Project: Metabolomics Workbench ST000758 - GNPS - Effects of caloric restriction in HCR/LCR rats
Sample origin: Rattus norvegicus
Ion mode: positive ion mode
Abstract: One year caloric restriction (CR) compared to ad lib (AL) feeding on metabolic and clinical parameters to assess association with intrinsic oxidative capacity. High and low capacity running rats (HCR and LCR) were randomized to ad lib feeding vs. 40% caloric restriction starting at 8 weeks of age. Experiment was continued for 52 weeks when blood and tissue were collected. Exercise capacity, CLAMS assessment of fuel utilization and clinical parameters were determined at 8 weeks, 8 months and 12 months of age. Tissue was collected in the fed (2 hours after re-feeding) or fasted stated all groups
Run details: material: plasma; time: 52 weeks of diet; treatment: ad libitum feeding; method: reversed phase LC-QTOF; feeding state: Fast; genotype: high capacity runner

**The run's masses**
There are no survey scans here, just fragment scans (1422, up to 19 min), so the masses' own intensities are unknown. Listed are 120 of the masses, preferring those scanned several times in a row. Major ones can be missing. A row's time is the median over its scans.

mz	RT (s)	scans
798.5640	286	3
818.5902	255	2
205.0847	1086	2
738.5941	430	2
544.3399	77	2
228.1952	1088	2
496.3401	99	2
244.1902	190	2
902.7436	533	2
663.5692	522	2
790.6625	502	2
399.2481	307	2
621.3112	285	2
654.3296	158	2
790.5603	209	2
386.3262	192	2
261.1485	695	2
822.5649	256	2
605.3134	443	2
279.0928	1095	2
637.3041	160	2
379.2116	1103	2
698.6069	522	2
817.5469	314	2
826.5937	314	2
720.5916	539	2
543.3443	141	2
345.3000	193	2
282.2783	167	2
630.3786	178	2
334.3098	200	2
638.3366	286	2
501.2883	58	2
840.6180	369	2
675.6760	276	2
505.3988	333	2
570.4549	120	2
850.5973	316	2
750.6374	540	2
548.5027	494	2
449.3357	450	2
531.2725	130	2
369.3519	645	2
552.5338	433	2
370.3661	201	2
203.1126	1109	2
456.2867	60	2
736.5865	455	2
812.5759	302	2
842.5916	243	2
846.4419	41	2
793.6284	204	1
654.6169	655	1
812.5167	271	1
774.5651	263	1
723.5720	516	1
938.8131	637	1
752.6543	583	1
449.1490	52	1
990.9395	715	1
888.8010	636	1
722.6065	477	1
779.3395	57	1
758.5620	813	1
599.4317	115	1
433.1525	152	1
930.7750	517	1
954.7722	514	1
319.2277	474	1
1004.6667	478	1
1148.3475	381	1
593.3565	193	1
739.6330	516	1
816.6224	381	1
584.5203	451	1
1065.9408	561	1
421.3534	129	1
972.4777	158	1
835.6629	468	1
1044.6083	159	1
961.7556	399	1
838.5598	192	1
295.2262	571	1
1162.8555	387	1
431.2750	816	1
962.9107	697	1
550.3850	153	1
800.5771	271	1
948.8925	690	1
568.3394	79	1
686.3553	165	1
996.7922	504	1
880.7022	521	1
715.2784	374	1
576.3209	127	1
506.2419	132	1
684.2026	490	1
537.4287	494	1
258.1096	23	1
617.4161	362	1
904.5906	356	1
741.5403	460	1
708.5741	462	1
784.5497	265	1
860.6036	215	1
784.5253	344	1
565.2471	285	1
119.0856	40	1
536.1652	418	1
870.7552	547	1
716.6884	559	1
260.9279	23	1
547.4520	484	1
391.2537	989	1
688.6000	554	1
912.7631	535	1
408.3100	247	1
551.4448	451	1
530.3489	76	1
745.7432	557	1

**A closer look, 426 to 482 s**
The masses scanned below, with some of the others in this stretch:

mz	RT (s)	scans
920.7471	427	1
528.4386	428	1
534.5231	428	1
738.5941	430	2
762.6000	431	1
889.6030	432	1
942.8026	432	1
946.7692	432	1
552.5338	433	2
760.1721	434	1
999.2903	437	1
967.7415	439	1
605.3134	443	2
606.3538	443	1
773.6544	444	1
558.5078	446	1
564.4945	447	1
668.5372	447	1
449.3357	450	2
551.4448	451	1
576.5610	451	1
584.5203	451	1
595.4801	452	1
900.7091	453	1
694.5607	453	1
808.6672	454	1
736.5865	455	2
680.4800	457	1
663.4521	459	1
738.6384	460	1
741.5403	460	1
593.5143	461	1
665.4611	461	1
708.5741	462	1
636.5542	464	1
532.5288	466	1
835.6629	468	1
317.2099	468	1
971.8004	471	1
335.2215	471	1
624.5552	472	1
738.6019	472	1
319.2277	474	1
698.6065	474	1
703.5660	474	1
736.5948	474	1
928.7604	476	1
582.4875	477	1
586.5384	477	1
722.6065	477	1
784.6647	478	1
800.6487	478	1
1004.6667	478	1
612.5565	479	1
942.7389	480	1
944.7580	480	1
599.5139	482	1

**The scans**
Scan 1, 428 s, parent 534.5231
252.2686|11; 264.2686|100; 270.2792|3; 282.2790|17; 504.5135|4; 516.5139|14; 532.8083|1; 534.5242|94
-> Composition C35H68NO2+; not identified further. Likely class: Sphingolipids.

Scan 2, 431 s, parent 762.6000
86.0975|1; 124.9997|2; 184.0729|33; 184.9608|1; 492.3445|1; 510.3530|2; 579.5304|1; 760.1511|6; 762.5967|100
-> Lipid: PC 34:0 (C42H84NO8P, [M+H]+). Only the total of carbons and double bonds is known.

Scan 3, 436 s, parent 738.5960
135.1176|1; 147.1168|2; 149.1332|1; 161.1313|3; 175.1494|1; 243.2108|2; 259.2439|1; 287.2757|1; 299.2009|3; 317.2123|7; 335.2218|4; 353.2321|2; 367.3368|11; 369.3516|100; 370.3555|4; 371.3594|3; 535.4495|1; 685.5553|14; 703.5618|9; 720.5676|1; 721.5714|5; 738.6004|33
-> Candidate ion formulas, none certain: C42H80N3O7+ 0.39.

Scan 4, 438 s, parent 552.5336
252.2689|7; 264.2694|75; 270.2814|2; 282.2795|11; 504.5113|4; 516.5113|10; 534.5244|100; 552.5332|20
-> Lipid: Cer 18:1;O2/17:0 (C35H69NO3, [M+H]+).

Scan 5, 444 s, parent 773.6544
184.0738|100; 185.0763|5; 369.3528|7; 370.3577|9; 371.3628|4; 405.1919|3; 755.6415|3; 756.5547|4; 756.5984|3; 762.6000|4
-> SM 39:1;O2, C44H89N2O6P, [M+H]+; sphingomyelin by its class-specific fragments. Only the total of carbons and double bonds is known.

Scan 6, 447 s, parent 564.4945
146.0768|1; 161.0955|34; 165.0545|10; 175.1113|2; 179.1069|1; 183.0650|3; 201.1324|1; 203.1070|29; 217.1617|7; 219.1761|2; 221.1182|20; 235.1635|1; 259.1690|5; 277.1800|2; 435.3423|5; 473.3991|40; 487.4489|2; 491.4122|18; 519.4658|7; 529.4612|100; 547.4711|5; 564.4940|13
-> C35H66NO4+; most likely C35H62O4 as [M+NH4]+. No structure assigned.
Structure candidates for C35H62O4 [M+NH4]+, most likely first:
CCCCCCCCCCCCCCCCCCOC(=O)CC(O)c1cc(C(C)(C)C)c(O)c(C(C)(C)C)c1, p=0.32
CCCCCCCCCCCCCCCCCCOC(=O)C(CO)c1cc(C(C)(C)C)c(O)c(C(C)(C)C)c1, p=0.04
CCCCCCCCCCCCCCCCCCOC(=O)C(O)Cc1cc(C(C)(C)C)c(O)c(C(C)(C)C)c1, p=0.04
CCCCCCCCCCCCCCCCCCOC(=O)CCc1cc(C(C)(C)C)c(OO)c(C(C)(C)C)c1, p=0.04
not listed, p=0.56

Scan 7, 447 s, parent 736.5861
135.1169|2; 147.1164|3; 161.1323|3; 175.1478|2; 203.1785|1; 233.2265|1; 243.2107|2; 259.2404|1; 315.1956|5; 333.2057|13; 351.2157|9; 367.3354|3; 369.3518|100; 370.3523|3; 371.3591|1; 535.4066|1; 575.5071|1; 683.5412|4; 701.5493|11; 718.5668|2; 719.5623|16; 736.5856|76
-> C47H78NO5+; most likely C47H74O5 as [M+NH4]+. No structure assigned.

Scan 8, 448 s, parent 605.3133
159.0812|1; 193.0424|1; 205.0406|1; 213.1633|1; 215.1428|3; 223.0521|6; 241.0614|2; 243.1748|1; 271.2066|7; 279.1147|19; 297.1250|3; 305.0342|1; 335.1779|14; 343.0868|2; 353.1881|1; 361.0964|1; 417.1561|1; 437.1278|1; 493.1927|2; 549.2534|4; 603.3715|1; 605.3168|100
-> Neutral formula C33H50O6P2 ([M+H]+); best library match Bis (2,4-di-tert-butylphenyl) pentaerythritol diphosphite, SMILES CC(C)(C)c1ccc(OP2OCC3(CO2)COP(Oc2ccc(C(C)(C)C)cc2C(C)(C)C)OC3)c(C(C)(C)C)c1. No standard was run, so an isomer is possible.

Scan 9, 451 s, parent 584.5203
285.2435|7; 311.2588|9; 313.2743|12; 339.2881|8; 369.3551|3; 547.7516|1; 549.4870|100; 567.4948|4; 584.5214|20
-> C35H70NO5+; most likely C35H66O5 as [M+NH4]+. No structure assigned.

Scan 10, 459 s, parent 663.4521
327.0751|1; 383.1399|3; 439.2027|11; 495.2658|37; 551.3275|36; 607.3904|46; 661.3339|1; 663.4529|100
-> Putatively Tris(2,4-di-tert-butylphenyl)phosphate (C42H63O4P, [M+H]+): c1cc(C(C)(C)C)cc(C(C)(C)C)c1OP(=O)(Oc1ccc(C(C)(C)C)cc1C(C)(C)C)Oc1ccc(C(C)(C)C)cc1C(C)(C)C

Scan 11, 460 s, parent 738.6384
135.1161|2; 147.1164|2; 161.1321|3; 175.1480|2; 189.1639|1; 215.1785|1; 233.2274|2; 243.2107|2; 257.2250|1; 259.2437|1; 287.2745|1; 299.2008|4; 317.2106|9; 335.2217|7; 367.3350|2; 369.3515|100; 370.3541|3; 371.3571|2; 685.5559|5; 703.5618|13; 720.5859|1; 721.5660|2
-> Ion formula probably C48H84NO4+. Likely class: Steroids and steroid derivatives.
Structure candidates for C48H80O4 [M+NH4]+, most likely first:
CCCCCC1CCC(C2CCC(OC(=O)CCC(=O)OC3CCC4(C)C(=CCC5C4CCC4(C)C(C(C)CCCC(C)C)CCC54)C3)CC2)CC1, p=0.31
not listed, p=0.69

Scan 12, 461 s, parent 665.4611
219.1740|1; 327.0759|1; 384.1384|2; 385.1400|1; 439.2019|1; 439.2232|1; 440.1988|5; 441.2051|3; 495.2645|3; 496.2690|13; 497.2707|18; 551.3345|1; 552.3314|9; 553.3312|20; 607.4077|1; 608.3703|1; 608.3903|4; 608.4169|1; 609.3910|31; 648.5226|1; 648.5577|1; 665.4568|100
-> Ion formula probably C42H64O4P+. What was isolated is the M+2 isotope of that ion.

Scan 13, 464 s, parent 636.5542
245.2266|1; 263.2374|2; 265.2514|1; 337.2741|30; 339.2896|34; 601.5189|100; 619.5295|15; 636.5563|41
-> Level 3: DG 18:1_18:2 | C39H70O5 | [M+NH4]+.

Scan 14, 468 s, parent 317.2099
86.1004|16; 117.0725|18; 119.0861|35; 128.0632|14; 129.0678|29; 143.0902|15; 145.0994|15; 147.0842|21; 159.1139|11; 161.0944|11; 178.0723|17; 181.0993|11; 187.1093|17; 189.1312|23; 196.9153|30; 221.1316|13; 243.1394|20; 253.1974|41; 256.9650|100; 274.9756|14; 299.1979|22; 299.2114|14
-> Low-mass fragments fit 119.0861 C9H11+.

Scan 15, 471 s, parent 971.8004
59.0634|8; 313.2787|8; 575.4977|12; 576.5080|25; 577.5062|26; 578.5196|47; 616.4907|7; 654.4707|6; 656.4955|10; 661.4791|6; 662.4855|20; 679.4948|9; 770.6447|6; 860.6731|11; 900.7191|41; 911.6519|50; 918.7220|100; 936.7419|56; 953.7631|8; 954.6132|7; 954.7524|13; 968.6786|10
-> Ion formula probably C59H107N2O8+. Another ion of the same compound would help confirm this.

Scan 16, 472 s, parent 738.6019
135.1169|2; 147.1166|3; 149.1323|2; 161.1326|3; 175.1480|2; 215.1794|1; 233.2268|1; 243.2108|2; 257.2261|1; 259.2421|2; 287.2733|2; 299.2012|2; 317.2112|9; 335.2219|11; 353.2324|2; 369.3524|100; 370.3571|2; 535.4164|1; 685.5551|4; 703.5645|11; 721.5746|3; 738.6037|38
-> Precursor loses H2O + NH3 to 703.5645. [M+NH4]+ of C47H76O5; a weak lead is CCCCCC(O)C=CC1C(O)CC(=O)C1CC=CCCCC(=O)OC1CCC2(C)C(=CCC3C2CCC2(C)C(C(C)CCCC(C)C)CCC32)C1 or something close to it. Likely class: Steroids and steroid derivatives.
Structure candidates for C47H76O5 [M+NH4]+, most likely first:
CCCCCC(O)C=CC1C(O)CC(=O)C1CC=CCCCC(=O)OC1CCC2(C)C(=CCC3C2CCC2(C)C(C(C)CCCC(C)C)CCC32)C1, p=0.30
not listed, p=0.70

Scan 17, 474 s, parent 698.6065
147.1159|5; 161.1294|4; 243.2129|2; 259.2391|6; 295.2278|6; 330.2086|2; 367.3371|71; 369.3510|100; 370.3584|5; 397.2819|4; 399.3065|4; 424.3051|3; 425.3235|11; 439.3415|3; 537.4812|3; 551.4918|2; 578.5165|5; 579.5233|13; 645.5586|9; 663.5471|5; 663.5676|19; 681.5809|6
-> Lipid CE 18:2;O2 (C45H76O4, [M+NH4]+); chains and positions are not fixed.

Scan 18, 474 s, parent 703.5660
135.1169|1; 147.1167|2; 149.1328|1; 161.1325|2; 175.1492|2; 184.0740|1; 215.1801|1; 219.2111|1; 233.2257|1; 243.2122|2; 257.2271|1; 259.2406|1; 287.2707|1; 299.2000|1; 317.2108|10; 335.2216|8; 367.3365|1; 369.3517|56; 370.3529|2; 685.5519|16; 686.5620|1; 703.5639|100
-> Comes out with scan 16, and together they fit one molecule, C47H76O5, as [M+NH4]+ there and [M+H-H2O]+ here. The ion is then C47H75O4+.

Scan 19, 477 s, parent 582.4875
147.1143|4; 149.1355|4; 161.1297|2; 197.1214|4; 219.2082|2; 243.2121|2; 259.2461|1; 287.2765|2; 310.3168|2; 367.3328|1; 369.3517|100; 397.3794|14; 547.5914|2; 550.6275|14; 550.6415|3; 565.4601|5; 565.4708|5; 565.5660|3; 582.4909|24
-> Ion formula probably C38H64NO3+. Another ion of the same compound would help confirm this.

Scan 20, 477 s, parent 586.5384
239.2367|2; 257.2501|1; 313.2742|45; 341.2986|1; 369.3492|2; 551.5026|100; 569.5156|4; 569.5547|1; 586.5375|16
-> Lipid: DG 16:0_16:0 (C35H68O5, [M+NH4]+). The spectrum gives chain length, not branching or attachment site.

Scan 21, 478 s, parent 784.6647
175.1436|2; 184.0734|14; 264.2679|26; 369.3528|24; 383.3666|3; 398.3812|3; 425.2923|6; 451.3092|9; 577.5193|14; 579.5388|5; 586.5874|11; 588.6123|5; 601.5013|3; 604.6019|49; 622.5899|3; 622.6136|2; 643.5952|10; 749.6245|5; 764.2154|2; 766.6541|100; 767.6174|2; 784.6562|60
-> C46H90NO8+; most likely C46H89NO8 as [M+H]+. No structure assigned. Likely class: Sphingolipids.

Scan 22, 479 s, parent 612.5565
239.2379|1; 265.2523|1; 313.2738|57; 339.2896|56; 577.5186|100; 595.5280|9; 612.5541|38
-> Fragments are those of a diacylglycerol. Mass fits DG 16:0_18:1, C37H70O5, as [M+NH4]+.

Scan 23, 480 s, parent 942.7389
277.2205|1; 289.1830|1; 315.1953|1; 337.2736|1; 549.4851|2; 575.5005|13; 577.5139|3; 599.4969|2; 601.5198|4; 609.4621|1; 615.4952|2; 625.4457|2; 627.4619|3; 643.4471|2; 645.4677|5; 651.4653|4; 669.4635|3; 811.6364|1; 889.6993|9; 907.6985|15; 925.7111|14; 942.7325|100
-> Ion formula probably C55H101NNaO9+. Another ion of the same compound would help confirm this.

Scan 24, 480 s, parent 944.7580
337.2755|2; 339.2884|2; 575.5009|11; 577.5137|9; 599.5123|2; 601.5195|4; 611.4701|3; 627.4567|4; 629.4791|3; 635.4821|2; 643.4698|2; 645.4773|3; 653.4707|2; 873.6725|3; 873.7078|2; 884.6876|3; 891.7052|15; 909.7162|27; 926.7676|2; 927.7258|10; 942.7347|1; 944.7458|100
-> Ion formula probably C57H102NO9+.

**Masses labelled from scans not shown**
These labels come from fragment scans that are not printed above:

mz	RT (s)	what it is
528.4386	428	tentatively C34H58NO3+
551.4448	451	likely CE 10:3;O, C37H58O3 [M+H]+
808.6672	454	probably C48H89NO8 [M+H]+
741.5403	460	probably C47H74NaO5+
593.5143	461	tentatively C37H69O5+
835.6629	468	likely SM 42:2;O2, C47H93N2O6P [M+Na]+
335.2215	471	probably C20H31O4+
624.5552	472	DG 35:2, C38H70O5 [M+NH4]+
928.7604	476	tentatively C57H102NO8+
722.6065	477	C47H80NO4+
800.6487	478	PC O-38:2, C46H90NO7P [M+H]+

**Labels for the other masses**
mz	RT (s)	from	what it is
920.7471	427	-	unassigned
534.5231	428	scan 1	C35H68NO2+
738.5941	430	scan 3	unassigned
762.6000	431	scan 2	PC 34:0, C42H84NO8P [M+H]+
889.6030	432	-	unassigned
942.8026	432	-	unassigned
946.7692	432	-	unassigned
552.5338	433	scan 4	Cer 18:1;O2/17:0, C35H69NO3 [M+H]+
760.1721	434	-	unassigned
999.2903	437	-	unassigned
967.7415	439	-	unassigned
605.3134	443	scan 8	putatively Bis (2,4-di-tert-butylphenyl) pentaerythritol diphosphite, C33H50O6P2 [M+H]+, usually a lab contaminant
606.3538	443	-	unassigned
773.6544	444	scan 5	SM 39:1;O2, C44H89N2O6P [M+H]+
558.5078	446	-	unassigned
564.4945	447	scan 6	probably C35H62O4 [M+NH4]+
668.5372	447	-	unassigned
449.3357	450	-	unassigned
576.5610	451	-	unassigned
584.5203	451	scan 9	probably C35H66O5 [M+NH4]+
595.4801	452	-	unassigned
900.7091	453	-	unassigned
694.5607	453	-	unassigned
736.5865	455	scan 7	probably C47H74O5 [M+NH4]+
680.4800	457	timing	probably [M+NH4]+ of the molecule that gives 663.4521 (putatively Tris(2,4-di-tert-butylphenyl)phosphate), usually a lab contaminant
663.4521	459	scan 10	putatively Tris(2,4-di-tert-butylphenyl)phosphate, C42H63O4P [M+H]+, usually a lab contaminant
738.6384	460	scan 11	tentatively C48H84NO4+
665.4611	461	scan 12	perhaps an isotope peak of C42H64O4P+
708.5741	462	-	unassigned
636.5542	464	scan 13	DG 18:1_18:2, C39H70O5 [M+NH4]+
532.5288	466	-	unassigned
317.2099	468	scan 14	unassigned
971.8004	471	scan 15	tentatively C59H107N2O8+
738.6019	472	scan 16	tentatively CCCCCC(O)C=CC1C(O)CC(=O)C1CC=CCCCC(=O)OC1CCC2(C)C(=CCC3C2CCC2(C)C(C(C)CCCC(C)C)CCC32)C1 or an isomer, C47H76O5 [M+NH4]+
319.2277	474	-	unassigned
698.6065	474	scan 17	CE 18:2;O2, C45H76O4 [M+NH4]+
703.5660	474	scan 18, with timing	probably [M+H-H2O]+ of the molecule that gives 738.6019 (C47H76O5)
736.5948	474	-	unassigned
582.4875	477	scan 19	tentatively C38H64NO3+
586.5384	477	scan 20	DG 16:0_16:0, C35H68O5 [M+NH4]+
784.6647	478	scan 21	probably C46H89NO8 [M+H]+
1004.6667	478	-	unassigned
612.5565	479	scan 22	DG 16:0_18:1, C37H70O5 [M+NH4]+
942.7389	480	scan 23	tentatively C55H101NNaO9+
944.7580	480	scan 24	tentatively C57H102NO9+
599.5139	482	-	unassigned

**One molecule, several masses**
- At 459 s, 2 masses probably come from one molecule, putatively Tris(2,4-di-tert-butylphenyl)phosphate (C42H63O4P), usually a lab contaminant: 663.4521 [M+H]+ and 680.4800 [M+NH4]+.
- At 472 s, 2 masses probably come from one molecule, tentatively CCCCCC(O)C=CC1C(O)CC(=O)C1CC=CCCCC(=O)OC1CCC2(C)C(=CCC3C2CCC2(C)C(C(C)CCCC(C)C)CCC32)C1 or an isomer (C47H76O5): 738.6019 [M+NH4]+ and 703.5660 [M+H-H2O]+.